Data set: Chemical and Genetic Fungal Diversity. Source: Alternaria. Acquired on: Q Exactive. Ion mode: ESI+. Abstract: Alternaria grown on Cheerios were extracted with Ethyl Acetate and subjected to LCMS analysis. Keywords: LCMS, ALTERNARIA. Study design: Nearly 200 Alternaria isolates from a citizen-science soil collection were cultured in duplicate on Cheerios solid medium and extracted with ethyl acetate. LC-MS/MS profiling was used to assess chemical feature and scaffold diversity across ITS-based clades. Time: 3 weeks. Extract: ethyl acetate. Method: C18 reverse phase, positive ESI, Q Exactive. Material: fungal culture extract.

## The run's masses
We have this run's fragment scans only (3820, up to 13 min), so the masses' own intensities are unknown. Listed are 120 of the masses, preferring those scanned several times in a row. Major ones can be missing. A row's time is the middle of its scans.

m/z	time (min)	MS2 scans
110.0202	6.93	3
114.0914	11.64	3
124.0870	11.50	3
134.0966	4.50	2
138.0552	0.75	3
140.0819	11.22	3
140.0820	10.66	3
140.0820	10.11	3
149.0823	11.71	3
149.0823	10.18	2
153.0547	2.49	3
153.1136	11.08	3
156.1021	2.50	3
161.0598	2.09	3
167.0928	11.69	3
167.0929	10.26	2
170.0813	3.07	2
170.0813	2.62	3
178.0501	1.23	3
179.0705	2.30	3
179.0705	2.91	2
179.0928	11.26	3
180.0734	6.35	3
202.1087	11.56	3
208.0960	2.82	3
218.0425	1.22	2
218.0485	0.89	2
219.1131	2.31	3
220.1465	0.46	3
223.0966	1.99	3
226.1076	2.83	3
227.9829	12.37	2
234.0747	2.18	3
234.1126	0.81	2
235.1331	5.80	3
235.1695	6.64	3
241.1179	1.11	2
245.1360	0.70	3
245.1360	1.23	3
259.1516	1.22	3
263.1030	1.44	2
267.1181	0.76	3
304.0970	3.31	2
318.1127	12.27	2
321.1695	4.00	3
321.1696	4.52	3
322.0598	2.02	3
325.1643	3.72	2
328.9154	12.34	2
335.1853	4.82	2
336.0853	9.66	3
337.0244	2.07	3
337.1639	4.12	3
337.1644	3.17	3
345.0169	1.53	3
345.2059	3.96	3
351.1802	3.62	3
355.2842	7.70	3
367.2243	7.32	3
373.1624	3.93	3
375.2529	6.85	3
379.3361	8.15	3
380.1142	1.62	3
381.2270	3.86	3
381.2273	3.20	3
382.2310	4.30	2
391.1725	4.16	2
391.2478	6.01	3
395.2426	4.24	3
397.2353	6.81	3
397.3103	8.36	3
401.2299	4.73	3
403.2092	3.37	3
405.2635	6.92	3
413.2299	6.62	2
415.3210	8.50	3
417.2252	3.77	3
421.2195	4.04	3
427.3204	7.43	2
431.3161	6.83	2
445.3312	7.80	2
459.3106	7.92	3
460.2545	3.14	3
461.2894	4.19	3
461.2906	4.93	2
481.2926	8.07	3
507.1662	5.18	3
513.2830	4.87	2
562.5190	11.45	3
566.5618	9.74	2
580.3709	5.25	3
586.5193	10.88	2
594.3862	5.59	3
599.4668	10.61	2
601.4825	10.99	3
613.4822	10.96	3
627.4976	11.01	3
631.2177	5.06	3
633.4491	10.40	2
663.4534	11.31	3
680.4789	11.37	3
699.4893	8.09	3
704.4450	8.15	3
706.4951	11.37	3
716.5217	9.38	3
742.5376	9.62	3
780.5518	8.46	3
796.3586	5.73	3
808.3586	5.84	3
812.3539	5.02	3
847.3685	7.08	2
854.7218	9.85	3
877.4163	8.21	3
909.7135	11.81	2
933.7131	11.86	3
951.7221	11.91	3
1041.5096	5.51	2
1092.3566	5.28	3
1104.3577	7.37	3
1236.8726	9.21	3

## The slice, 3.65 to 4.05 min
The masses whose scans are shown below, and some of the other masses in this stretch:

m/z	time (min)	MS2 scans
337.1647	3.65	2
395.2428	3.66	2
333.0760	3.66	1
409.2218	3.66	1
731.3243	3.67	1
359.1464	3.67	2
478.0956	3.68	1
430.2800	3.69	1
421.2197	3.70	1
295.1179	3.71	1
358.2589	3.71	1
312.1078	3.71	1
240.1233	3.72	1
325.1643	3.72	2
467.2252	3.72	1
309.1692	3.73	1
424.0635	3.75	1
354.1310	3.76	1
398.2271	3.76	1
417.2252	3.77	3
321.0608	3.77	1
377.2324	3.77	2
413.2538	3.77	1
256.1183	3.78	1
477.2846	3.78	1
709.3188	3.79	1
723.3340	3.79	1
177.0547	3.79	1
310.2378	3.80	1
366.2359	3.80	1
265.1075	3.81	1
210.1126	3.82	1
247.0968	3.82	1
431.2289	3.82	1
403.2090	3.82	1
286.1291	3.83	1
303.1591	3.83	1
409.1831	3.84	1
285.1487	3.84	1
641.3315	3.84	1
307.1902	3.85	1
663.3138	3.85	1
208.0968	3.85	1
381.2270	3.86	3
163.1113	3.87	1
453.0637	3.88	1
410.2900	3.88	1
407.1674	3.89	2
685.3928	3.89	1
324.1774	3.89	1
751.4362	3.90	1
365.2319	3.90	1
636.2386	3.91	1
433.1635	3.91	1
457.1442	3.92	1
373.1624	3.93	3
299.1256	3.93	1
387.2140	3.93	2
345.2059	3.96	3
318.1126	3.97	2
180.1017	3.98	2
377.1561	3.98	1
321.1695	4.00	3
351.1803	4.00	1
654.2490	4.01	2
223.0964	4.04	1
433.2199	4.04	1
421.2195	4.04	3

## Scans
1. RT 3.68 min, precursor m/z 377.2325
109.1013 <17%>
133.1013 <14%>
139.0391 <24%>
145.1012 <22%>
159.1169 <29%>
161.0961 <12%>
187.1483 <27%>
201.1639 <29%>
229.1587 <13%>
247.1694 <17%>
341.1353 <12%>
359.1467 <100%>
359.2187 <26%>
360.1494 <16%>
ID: Ion formula C22H33O5+; adduct and structure open. Estimated probability 0.99.
Peak assignments: 247.1694 C16H23O2+ | 229.1587 C16H21O+ | 201.1639 C15H21+ | 187.1483 C14H19+ | 161.0961 C11H13O+ | 159.1169 C12H15+ | 145.1012 C11H13+ | 139.0391 C7H7O3+ | 133.1013 C10H13+ | 109.1013 C8H13+

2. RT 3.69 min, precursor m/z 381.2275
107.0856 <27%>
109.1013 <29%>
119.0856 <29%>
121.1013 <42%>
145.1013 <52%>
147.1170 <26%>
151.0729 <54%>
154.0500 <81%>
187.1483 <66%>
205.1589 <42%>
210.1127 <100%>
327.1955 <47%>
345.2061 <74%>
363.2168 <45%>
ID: Ion C21H33O6+, likely [M+H]+ of C21H32O6; structure open. Estimated probability 0.92.
Peak assignments: 363.2168 C21H31O5+ | 345.2061 C21H29O4+ | 327.1955 C21H27O3+ | 205.1589 C14H21O+ | 187.1483 C14H19+ | 147.1170 C11H15+ | 145.1013 C11H13+ | 121.1013 C9H13+ | 119.0856 C9H11+ | 109.1013 C8H13+ | 107.0856 C8H11+

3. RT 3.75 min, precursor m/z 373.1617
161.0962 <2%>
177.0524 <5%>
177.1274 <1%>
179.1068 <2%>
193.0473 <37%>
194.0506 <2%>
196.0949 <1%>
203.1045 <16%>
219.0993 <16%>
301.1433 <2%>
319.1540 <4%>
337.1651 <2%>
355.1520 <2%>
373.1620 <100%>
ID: Ion C19H26NaO6+, likely [M+Na]+ of C19H26O6; structure open. Estimated probability 0.95.
Peak assignments: 373.1620 C19H26NaO6+ (precursor) | 355.1520 C19H24NaO5+ | 337.1651 C18H25O6+ | 319.1540 C18H23O5+ | 301.1433 C18H21O4+ | 219.0993 C11H16NaO3+ | 203.1045 C11H16NaO2+ | 193.0473 C8H10NaO4+ | 179.1068 C11H15O2+ | 177.1274 C12H17O+ | 177.0524 C8H10NaO3+ | 161.0962 C11H13O+

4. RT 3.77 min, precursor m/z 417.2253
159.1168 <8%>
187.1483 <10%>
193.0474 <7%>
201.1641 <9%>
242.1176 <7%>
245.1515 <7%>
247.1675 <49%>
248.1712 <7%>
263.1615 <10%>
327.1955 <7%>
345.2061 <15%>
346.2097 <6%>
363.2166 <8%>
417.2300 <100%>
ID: By mass alone: 159.1168 C12H15+.

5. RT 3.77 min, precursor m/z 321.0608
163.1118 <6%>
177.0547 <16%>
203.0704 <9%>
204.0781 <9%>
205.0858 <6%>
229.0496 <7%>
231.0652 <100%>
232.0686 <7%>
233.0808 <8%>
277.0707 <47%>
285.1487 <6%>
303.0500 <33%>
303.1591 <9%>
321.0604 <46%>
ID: [M+H]+ of C15H12O8; a weak lead is alternarian acid, COc1cc(O)c(C(=O)O)c(-c2c(C)cc(C(=O)O)oc2=O)c1 or something close to it. Estimated probability 0.55.
Peak assignments: 321.0604 C15H13O8+ (precursor) | 303.0500 C15H11O7+ | 277.0707 C14H13O6+ | 233.0808 C13H13O4+ | 231.0652 C13H11O4+ | 229.0496 C13H9O4+ | 205.0858 C12H13O3+ | 203.0704 C12H11O3+ | 177.0547 C10H9O3+
Possible structures for C15H12O8 [M+H]+ (probability): 0.10 alternarian acid, COc1cc(O)c(C(=O)O)c(-c2c(C)cc(C(=O)O)oc2=O)c1 | 0.05 Alternatain B, COc1cc(O)c(C(=O)O)c(-c2cc(=O)oc(C(=O)O)c2C)c1 | 0.85 not listed

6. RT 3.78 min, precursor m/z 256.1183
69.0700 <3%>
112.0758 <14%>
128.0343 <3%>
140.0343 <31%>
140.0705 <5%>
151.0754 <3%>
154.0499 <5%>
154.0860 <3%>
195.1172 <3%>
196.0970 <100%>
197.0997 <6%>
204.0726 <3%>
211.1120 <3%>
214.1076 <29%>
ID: Ion C12H18NO5+, likely [M+H]+ of C12H17NO5; structure open. Estimated probability 0.96.
Peak assignments: 214.1076 C10H16NO4+ | 196.0970 C10H14NO3+ | 154.0499 C7H8NO3+ | 140.0705 C7H10NO2+ | 140.0343 C6H6NO3+ | 112.0758 C6H10NO+

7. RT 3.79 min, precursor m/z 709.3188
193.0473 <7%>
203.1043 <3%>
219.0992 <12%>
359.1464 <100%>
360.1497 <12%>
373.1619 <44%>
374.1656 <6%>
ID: Best ion formula, uncertain: C37H50NaO12+. This ion alone may not settle the call. Estimated probability 0.83.
Peak assignments: 373.1619 C19H26NaO6+ | 359.1464 C18H24NaO6+ | 219.0992 C11H16NaO3+ | 193.0473 C8H10NaO4+

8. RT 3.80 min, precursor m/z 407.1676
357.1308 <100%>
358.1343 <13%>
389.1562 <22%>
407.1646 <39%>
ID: Ion C19H28NaO8+, likely [M+Na]+ of C19H28O8; structure open. Estimated probability 0.83.
Peak assignments: 407.1646 C19H28NaO8+ (precursor) | 389.1562 C19H26NaO7+

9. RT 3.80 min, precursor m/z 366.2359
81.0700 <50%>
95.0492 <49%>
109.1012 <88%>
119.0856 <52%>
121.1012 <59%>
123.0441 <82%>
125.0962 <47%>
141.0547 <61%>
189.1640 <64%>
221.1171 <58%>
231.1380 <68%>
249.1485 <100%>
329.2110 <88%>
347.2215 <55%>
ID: Ion C21H33O5+, likely [M+H]+ of C21H32O5; structure open. What was isolated is the M+1 isotope of that ion. Estimated probability 0.75.

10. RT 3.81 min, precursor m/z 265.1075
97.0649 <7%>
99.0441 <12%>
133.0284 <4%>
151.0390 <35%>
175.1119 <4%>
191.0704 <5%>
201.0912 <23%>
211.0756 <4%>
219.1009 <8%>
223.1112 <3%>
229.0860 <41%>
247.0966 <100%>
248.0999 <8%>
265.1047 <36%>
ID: Ion formula C14H17O5+; adduct and structure open. Estimated probability 1.00.
Peak assignments: 265.1047 C14H17O5+ (precursor) | 247.0966 C14H15O4+ | 229.0860 C14H13O3+ | 219.1009 C13H15O3+ | 211.0756 C14H11O2+ | 201.0912 C13H13O2+ | 191.0704 C11H11O3+ | 175.1119 C12H15O+ | 151.0390 C8H7O3+ | 99.0441 C5H7O2+ | 97.0649 C6H9O+

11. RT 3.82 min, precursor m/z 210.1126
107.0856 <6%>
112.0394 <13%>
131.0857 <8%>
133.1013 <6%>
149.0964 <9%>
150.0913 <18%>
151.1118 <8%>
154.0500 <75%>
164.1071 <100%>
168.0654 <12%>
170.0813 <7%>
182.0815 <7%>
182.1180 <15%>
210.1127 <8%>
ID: Ion formula C11H16NO3+; adduct and structure open. This scan alone may not settle the call. Estimated probability 0.97.
Peak assignments: 210.1127 C11H16NO3+ (precursor) | 182.1180 C10H16NO2+ | 182.0815 C9H12NO3+ | 170.0813 C8H12NO3+ | 168.0654 C8H10NO3+ | 164.1071 C10H14NO+ | 154.0500 C7H8NO3+ | 151.1118 C10H15O+ | 150.0913 C9H12NO+ | 149.0964 C10H13O+ | 133.1013 C10H13+ | 131.0857 C10H11+ | 112.0394 C5H6NO2+ | 107.0856 C8H11+

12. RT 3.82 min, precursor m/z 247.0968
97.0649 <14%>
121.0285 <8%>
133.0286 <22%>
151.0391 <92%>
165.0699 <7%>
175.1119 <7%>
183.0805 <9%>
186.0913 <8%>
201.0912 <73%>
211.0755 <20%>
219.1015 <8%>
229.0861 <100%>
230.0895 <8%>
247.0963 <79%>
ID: Ion formula C14H15O4+; adduct and structure open. Estimated probability 1.00.
Peak assignments: 247.0963 C14H15O4+ (precursor) | 229.0861 C14H13O3+ | 219.1015 C13H15O3+ | 211.0755 C14H11O2+ | 201.0912 C13H13O2+ | 183.0805 C13H11O+ | 175.1119 C12H15O+ | 165.0699 C13H9+ | 151.0391 C8H7O3+ | 133.0286 C8H5O2+ | 121.0285 C7H5O2+ | 97.0649 C6H9O+

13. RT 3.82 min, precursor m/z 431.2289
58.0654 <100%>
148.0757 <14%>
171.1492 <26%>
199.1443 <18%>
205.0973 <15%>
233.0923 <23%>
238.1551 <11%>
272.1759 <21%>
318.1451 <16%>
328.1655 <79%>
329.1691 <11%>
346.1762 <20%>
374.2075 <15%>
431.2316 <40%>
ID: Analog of Tentoxin (CC(C)CC1NC(=O)C(C)N(C)C(=O)CNC(=O)C(=Cc2ccccc2)N(C)C1=O); mass difference +15.9949, +O. Ion C22H31N4O5+, neutral C22H30N4O5. Likely change: an extra oxygen (hydroxylated or oxidized form). The formula is firmer than the structure.
Peak assignments: 431.2316 C22H31N4O5+ (precursor) | 374.2075 C20H28N3O4+ | 346.1762 C18H24N3O4+ | 328.1655 C18H22N3O3+ | 318.1451 C16H20N3O4+ | 272.1759 C16H22N3O+ | 238.1551 C12H20N3O2+ | 233.0923 C12H13N2O3+ | 205.0973 C11H13N2O2+ | 199.1443 C10H19N2O2+ | 171.1492 C9H19N2O+ | 148.0757 C9H10NO+ | 58.0654 C3H8N+

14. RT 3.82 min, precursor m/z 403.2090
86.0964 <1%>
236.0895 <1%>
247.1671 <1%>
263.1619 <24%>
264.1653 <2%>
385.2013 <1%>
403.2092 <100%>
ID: Comes out with scan 2, and together they fit one molecule, C21H32O6, as [M+H]+ there and [M+Na]+ here. So this ion is probably C21H32NaO6+.
Peak assignments: 403.2092 C21H32NaO6+ (precursor) | 263.1619 C14H24NaO3+
Possible structures for C21H32O6 [M+Na]+ (probability): 0.11 Tricycloalterfurene C, CC(=CC1CC2(C)OC3=C(CC2O1)C(=O)CCC3O)CCC(O)C(C)(C)O | 0.11 Tricycloalterfurene D, CC(=CC1CC2(C)OC3=C(CC2O1)C(=O)C(O)CC3)CCC(O)C(C)(C)O | 0.05 CC1CC(=O)C2=C(O1)OC1(C)CCC3(O)C(C)(C)C(O)CC(O)C3(C)C1C2 | 0.73 not listed

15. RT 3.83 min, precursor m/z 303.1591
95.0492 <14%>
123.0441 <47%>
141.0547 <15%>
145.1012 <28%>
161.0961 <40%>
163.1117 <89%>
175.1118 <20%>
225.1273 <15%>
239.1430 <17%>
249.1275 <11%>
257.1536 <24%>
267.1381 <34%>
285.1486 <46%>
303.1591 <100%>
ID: Ion formula C18H23O4+; adduct and structure open. Estimated probability 1.00.
Peak assignments: 303.1591 C18H23O4+ (precursor) | 285.1486 C18H21O3+ | 267.1381 C18H19O2+ | 257.1536 C17H21O2+ | 249.1275 C18H17O+ | 239.1430 C17H19O+ | 225.1273 C16H17O+ | 175.1118 C12H15O+ | 163.1117 C11H15O+ | 161.0961 C11H13O+ | 145.1012 C11H13+ | 141.0547 C7H9O3+ | 123.0441 C7H7O2+ | 95.0492 C6H7O+

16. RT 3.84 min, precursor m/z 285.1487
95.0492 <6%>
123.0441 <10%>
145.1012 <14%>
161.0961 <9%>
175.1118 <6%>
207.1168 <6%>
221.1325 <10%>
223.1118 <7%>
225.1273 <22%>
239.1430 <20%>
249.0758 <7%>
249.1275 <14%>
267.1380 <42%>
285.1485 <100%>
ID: Ion formula C18H21O3+; adduct and structure open. Estimated probability 1.00.
Peak assignments: 285.1485 C18H21O3+ (precursor) | 267.1380 C18H19O2+ | 249.1275 C18H17O+ | 239.1430 C17H19O+ | 225.1273 C16H17O+ | 223.1118 C16H15O+ | 221.1325 C17H17+ | 207.1168 C16H15+ | 175.1118 C12H15O+ | 161.0961 C11H13O+ | 145.1012 C11H13+ | 123.0441 C7H7O2+ | 95.0492 C6H7O+

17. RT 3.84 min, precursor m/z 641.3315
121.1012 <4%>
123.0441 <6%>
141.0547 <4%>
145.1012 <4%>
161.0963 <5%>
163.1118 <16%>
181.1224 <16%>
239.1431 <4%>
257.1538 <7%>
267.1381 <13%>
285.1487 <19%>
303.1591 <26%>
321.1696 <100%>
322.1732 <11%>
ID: Ion formula C36H49O10+; adduct and structure open. Estimated probability 0.93.
Peak assignments: 321.1696 C18H25O5+ | 303.1591 C18H23O4+ | 285.1487 C18H21O3+ | 267.1381 C18H19O2+ | 257.1538 C17H21O2+ | 239.1431 C17H19O+ | 181.1224 C11H17O2+ | 163.1118 C11H15O+ | 161.0963 C11H13O+ | 145.1012 C11H13+ | 123.0441 C7H7O2+

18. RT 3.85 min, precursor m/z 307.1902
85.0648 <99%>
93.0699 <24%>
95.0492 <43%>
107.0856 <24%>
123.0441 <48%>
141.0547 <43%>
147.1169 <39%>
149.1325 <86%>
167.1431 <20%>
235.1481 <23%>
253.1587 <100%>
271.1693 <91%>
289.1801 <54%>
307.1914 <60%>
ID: Ion formula C18H27O4+; adduct and structure open. Estimated probability 1.00.
Peak assignments: 307.1914 C18H27O4+ (precursor) | 289.1801 C18H25O3+ | 271.1693 C18H23O2+ | 253.1587 C18H21O+ | 235.1481 C18H19+ | 167.1431 C11H19O+ | 149.1325 C11H17+ | 147.1169 C11H15+ | 141.0547 C7H9O3+ | 123.0441 C7H7O2+ | 107.0856 C8H11+ | 95.0492 C6H7O+ | 93.0699 C7H9+ | 85.0648 C5H9O+

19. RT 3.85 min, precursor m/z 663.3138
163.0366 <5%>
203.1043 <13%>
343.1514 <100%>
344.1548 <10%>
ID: Ion formula C36H48NaO10+; adduct and structure open. Estimated probability 0.92.
Peak assignments: 343.1514 C18H24NaO5+ | 203.1043 C11H16NaO2+ | 163.0366 C7H8NaO3+

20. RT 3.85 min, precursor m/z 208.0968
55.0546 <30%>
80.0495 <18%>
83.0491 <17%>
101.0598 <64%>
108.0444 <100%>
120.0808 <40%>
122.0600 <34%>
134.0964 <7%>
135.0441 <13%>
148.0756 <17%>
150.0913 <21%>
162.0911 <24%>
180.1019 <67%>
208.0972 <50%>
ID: Ion formula C11H14NO3+; adduct and structure open. Estimated probability 0.99.
Peak assignments: 208.0972 C11H14NO3+ (precursor) | 180.1019 C10H14NO2+ | 162.0911 C10H12NO+ | 150.0913 C9H12NO+ | 148.0756 C9H10NO+ | 135.0441 C8H7O2+ | 134.0964 C9H12N+ | 122.0600 C7H8NO+ | 120.0808 C8H10N+ | 108.0444 C6H6NO+ | 101.0598 C5H9O2+ | 83.0491 C5H7O+ | 80.0495 C5H6N+ | 55.0546 C4H7+
Possible structures (probability): 0.06 5-[2-formyl-5-(hydroxymethyl)pyrrol-1-yl]pentanoic acid, O=Cc1ccc(CO)n1CCCCC(=O)O as [M+H-H2O]+ (in silico) | 0.06 CC(C)C1C(=O)OCc2ccc(C=O)n21 as [M+H]+ | 0.03 CC(CC(=O)O)Cn1c(C=O)ccc1CO as [M+H-H2O]+ (in silico) | 0.85 not listed

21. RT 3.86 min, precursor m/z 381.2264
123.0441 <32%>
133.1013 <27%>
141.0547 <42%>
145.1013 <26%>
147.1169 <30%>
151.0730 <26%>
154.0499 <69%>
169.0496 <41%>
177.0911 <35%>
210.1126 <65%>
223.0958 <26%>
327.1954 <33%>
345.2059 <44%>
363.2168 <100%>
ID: Ion C21H33O6+, likely [M+H]+ of C21H32O6; structure open. Estimated probability 0.94.
Peak assignments: 363.2168 C21H31O5+ | 345.2059 C21H29O4+ | 327.1954 C21H27O3+ | 223.0958 C12H15O4+ | 177.0911 C11H13O2+ | 169.0496 C8H9O4+ | 147.1169 C11H15+ | 145.1013 C11H13+ | 141.0547 C7H9O3+ | 133.1013 C10H13+ | 123.0441 C7H7O2+

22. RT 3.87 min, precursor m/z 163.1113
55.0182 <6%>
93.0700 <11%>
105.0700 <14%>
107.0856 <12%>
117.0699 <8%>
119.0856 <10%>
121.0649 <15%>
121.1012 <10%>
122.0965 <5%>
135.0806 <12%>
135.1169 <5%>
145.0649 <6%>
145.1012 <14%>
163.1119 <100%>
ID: The ion is best explained as C11H15O+.
Peak assignments: 163.1119 C11H15O+ (precursor) | 145.1012 C11H13+ | 135.1169 C10H15+ | 135.0806 C9H11O+ | 121.1012 C9H13+ | 121.0649 C8H9O+ | 119.0856 C9H11+ | 117.0699 C9H9+ | 107.0856 C8H11+ | 105.0700 C8H9+ | 93.0700 C7H9+ | 55.0182 C3H3O+

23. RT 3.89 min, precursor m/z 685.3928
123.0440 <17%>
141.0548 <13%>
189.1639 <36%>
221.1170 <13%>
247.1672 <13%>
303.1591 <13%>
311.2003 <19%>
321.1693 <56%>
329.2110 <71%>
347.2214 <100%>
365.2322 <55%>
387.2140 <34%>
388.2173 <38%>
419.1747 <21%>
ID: By mass alone: 141.0548 C7H9O3+, 123.0440 C7H7O2+.

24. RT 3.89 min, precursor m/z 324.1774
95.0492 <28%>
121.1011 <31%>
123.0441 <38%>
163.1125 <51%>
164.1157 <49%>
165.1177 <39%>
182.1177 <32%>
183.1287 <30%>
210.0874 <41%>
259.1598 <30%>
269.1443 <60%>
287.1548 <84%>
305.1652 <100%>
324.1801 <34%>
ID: By mass alone: 123.0441 C7H7O2+, 121.1011 C9H13+, 95.0492 C6H7O+.

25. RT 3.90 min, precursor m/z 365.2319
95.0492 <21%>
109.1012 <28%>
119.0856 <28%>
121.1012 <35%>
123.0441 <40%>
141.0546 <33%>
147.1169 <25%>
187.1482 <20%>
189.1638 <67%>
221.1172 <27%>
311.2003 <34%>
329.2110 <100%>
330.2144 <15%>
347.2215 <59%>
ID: Ion formula C21H33O5+; adduct and structure open. Estimated probability 1.00.
Peak assignments: 347.2215 C21H31O4+ | 329.2110 C21H29O3+ | 311.2003 C21H27O2+ | 221.1172 C13H17O3+ | 189.1638 C14H21+ | 187.1482 C14H19+ | 147.1169 C11H15+ | 141.0546 C7H9O3+ | 123.0441 C7H7O2+ | 121.1012 C9H13+ | 119.0856 C9H11+ | 109.1012 C8H13+ | 95.0492 C6H7O+

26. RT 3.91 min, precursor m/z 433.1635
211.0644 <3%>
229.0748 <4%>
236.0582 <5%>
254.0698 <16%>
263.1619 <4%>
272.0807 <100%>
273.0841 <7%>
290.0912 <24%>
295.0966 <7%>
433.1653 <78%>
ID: Formula candidates: C18H29N2O8S+ 0.10.

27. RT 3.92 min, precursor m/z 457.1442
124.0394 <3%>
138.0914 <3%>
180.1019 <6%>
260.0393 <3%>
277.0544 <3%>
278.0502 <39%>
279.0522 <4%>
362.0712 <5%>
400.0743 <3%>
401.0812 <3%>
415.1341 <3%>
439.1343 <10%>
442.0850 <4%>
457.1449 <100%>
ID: Neutral losses: H2O to 439.1343. By mass alone: 138.0914 C8H12NO+, 124.0394 C6H6NO2+. Formula candidates: C19H25N2O11+ 0.31.

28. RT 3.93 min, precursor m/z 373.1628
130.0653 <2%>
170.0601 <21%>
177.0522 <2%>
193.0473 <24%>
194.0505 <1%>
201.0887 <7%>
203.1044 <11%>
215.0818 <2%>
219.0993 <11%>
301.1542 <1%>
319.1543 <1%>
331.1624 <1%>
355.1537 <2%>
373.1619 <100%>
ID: Ion C19H26NaO6+, likely [M+Na]+ of C19H26O6; structure open. Estimated probability 0.89.
Peak assignments: 373.1619 C19H26NaO6+ (precursor) | 319.1543 C18H23O5+ | 219.0993 C11H16NaO3+ | 203.1044 C11H16NaO2+ | 201.0887 C11H14NaO2+ | 193.0473 C8H10NaO4+ | 177.0522 C8H10NaO3+

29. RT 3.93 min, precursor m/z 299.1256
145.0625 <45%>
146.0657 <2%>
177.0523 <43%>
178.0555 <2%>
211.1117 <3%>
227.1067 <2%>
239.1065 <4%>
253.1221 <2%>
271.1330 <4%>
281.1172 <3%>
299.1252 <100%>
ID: Ion C16H20NaO4+, likely [M+Na]+ of C16H20O4; structure open. Estimated probability 0.81.
Peak assignments: 299.1252 C16H20NaO4+ (precursor) | 239.1065 C16H15O2+ | 211.1117 C15H15O+ | 177.0523 C8H10NaO3+ | 145.0625 C8H10NaO+

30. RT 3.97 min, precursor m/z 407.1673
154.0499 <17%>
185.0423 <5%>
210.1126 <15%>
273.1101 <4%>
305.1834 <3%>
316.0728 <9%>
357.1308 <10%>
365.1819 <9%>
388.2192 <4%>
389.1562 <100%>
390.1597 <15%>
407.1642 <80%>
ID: Neutral losses: H2O to 389.1562. By mass alone: 154.0499 C7H8NO3+.

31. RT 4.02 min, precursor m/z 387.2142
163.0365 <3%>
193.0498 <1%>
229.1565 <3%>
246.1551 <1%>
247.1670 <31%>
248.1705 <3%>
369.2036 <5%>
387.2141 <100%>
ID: Ion C21H32NaO5+, likely [M+Na]+ of C21H32O5; structure open. Estimated probability 0.95.
Peak assignments: 387.2141 C21H32NaO5+ (precursor) | 369.2036 C21H30NaO4+ | 247.1670 C14H24NaO2+ | 229.1565 C14H22NaO+ | 163.0365 C7H8NaO3+
Possible structures for C21H32O5 [M+Na]+ (probability): 0.21 Talarolutin B, CC1CC(=O)C2=C(O1)OC1(C)CCC3C(C)(C)C(O)CC(O)C3(C)C1C2 | 0.11 Tricycloalternarene 6a, CC(CCC(O)C(C)(C)O)C1=CCC2(C)OC3=C(CC12)C(=O)CCC3O | 0.11 Tricycloalternarene E, CC(CO)CCCC(C)C1=CCC2(C)OC3=C(CC12O)C(=O)C(O)CC3 | 0.08 Tricycloalternarene 6b, CC(CCC(O)C(C)(C)O)C1=CCC2(C)OC3=C(CC12)C(=O)C(O)CC3 | 0.49 not listed

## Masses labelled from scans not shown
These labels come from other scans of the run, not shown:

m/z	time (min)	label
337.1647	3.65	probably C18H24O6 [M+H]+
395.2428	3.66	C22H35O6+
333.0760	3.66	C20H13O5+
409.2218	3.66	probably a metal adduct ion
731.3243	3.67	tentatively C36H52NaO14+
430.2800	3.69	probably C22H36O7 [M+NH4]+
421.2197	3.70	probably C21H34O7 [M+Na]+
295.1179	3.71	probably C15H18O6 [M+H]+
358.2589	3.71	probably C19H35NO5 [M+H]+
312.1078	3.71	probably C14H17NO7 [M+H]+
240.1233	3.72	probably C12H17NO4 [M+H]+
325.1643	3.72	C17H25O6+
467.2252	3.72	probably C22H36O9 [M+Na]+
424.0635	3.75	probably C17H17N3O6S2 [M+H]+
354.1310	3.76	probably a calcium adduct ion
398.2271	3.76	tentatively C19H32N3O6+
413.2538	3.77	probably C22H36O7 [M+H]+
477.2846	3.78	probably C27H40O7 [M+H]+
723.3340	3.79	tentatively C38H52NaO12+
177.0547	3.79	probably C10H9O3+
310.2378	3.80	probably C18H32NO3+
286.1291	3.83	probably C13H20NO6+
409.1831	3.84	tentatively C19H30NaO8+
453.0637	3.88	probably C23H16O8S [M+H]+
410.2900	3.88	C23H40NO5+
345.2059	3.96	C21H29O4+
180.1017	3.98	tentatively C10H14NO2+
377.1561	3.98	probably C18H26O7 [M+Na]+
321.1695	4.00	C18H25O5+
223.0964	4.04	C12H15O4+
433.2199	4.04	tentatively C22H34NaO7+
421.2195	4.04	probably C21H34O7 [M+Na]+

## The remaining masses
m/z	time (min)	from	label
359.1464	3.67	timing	probably [M+Na]+ of the molecule that gives 337.1647 (C18H24O6)
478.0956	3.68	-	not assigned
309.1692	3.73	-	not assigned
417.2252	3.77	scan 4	not assigned
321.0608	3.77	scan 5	tentatively alternarian acid or an isomer, C15H12O8 [M+H]+
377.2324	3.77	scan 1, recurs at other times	C22H33O5+ (perhaps background, or a peak's tail)
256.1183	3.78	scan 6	probably C12H17NO5 [M+H]+
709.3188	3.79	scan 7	tentatively C37H50NaO12+
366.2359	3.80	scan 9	perhaps an isotope peak of C21H33O5+
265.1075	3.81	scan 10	C14H17O5+
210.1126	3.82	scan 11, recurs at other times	probably C11H16NO3+ (perhaps background, or a peak's tail)
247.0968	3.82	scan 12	C14H15O4+
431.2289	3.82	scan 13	C22H31N4O5+
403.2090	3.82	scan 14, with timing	probably [M+Na]+ of the molecule that gives 381.2270 (C21H32O6)
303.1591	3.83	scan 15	C18H23O4+
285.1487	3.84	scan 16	C18H21O3+
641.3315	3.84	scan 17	C36H49O10+
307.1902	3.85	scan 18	C18H27O4+
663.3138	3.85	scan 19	C36H48NaO10+
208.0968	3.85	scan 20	C11H14NO3+
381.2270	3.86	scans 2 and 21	probably C21H32O6 [M+H]+
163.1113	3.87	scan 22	C11H15O+
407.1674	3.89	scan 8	probably C19H28O8 [M+Na]+
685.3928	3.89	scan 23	not assigned
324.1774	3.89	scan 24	not assigned
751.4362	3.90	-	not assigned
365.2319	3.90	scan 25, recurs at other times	C21H33O5+ (perhaps background, or a peak's tail)
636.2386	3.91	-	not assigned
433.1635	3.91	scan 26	not assigned
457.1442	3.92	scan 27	not assigned
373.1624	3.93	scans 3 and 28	probably C19H26O6 [M+Na]+
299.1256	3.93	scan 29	probably C16H20O4 [M+Na]+
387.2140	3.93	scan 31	probably C21H32O5 [M+Na]+
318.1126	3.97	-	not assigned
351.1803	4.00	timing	probably [M+H]+ of the molecule that gives 373.1624 (C19H26O6)
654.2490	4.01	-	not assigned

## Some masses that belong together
- At 3.65 min, 2 masses probably come from one molecule, C18H24O6: 337.1647 [M+H]+ and 359.1464 [M+Na]+.
- At 3.86 min, 2 masses probably come from one molecule, C21H32O6: 381.2270 [M+H]+ and 403.2090 [M+Na]+.
- At 3.93 min, 2 masses probably come from one molecule, C19H26O6: 373.1624 [M+Na]+ and 351.1803 [M+H]+.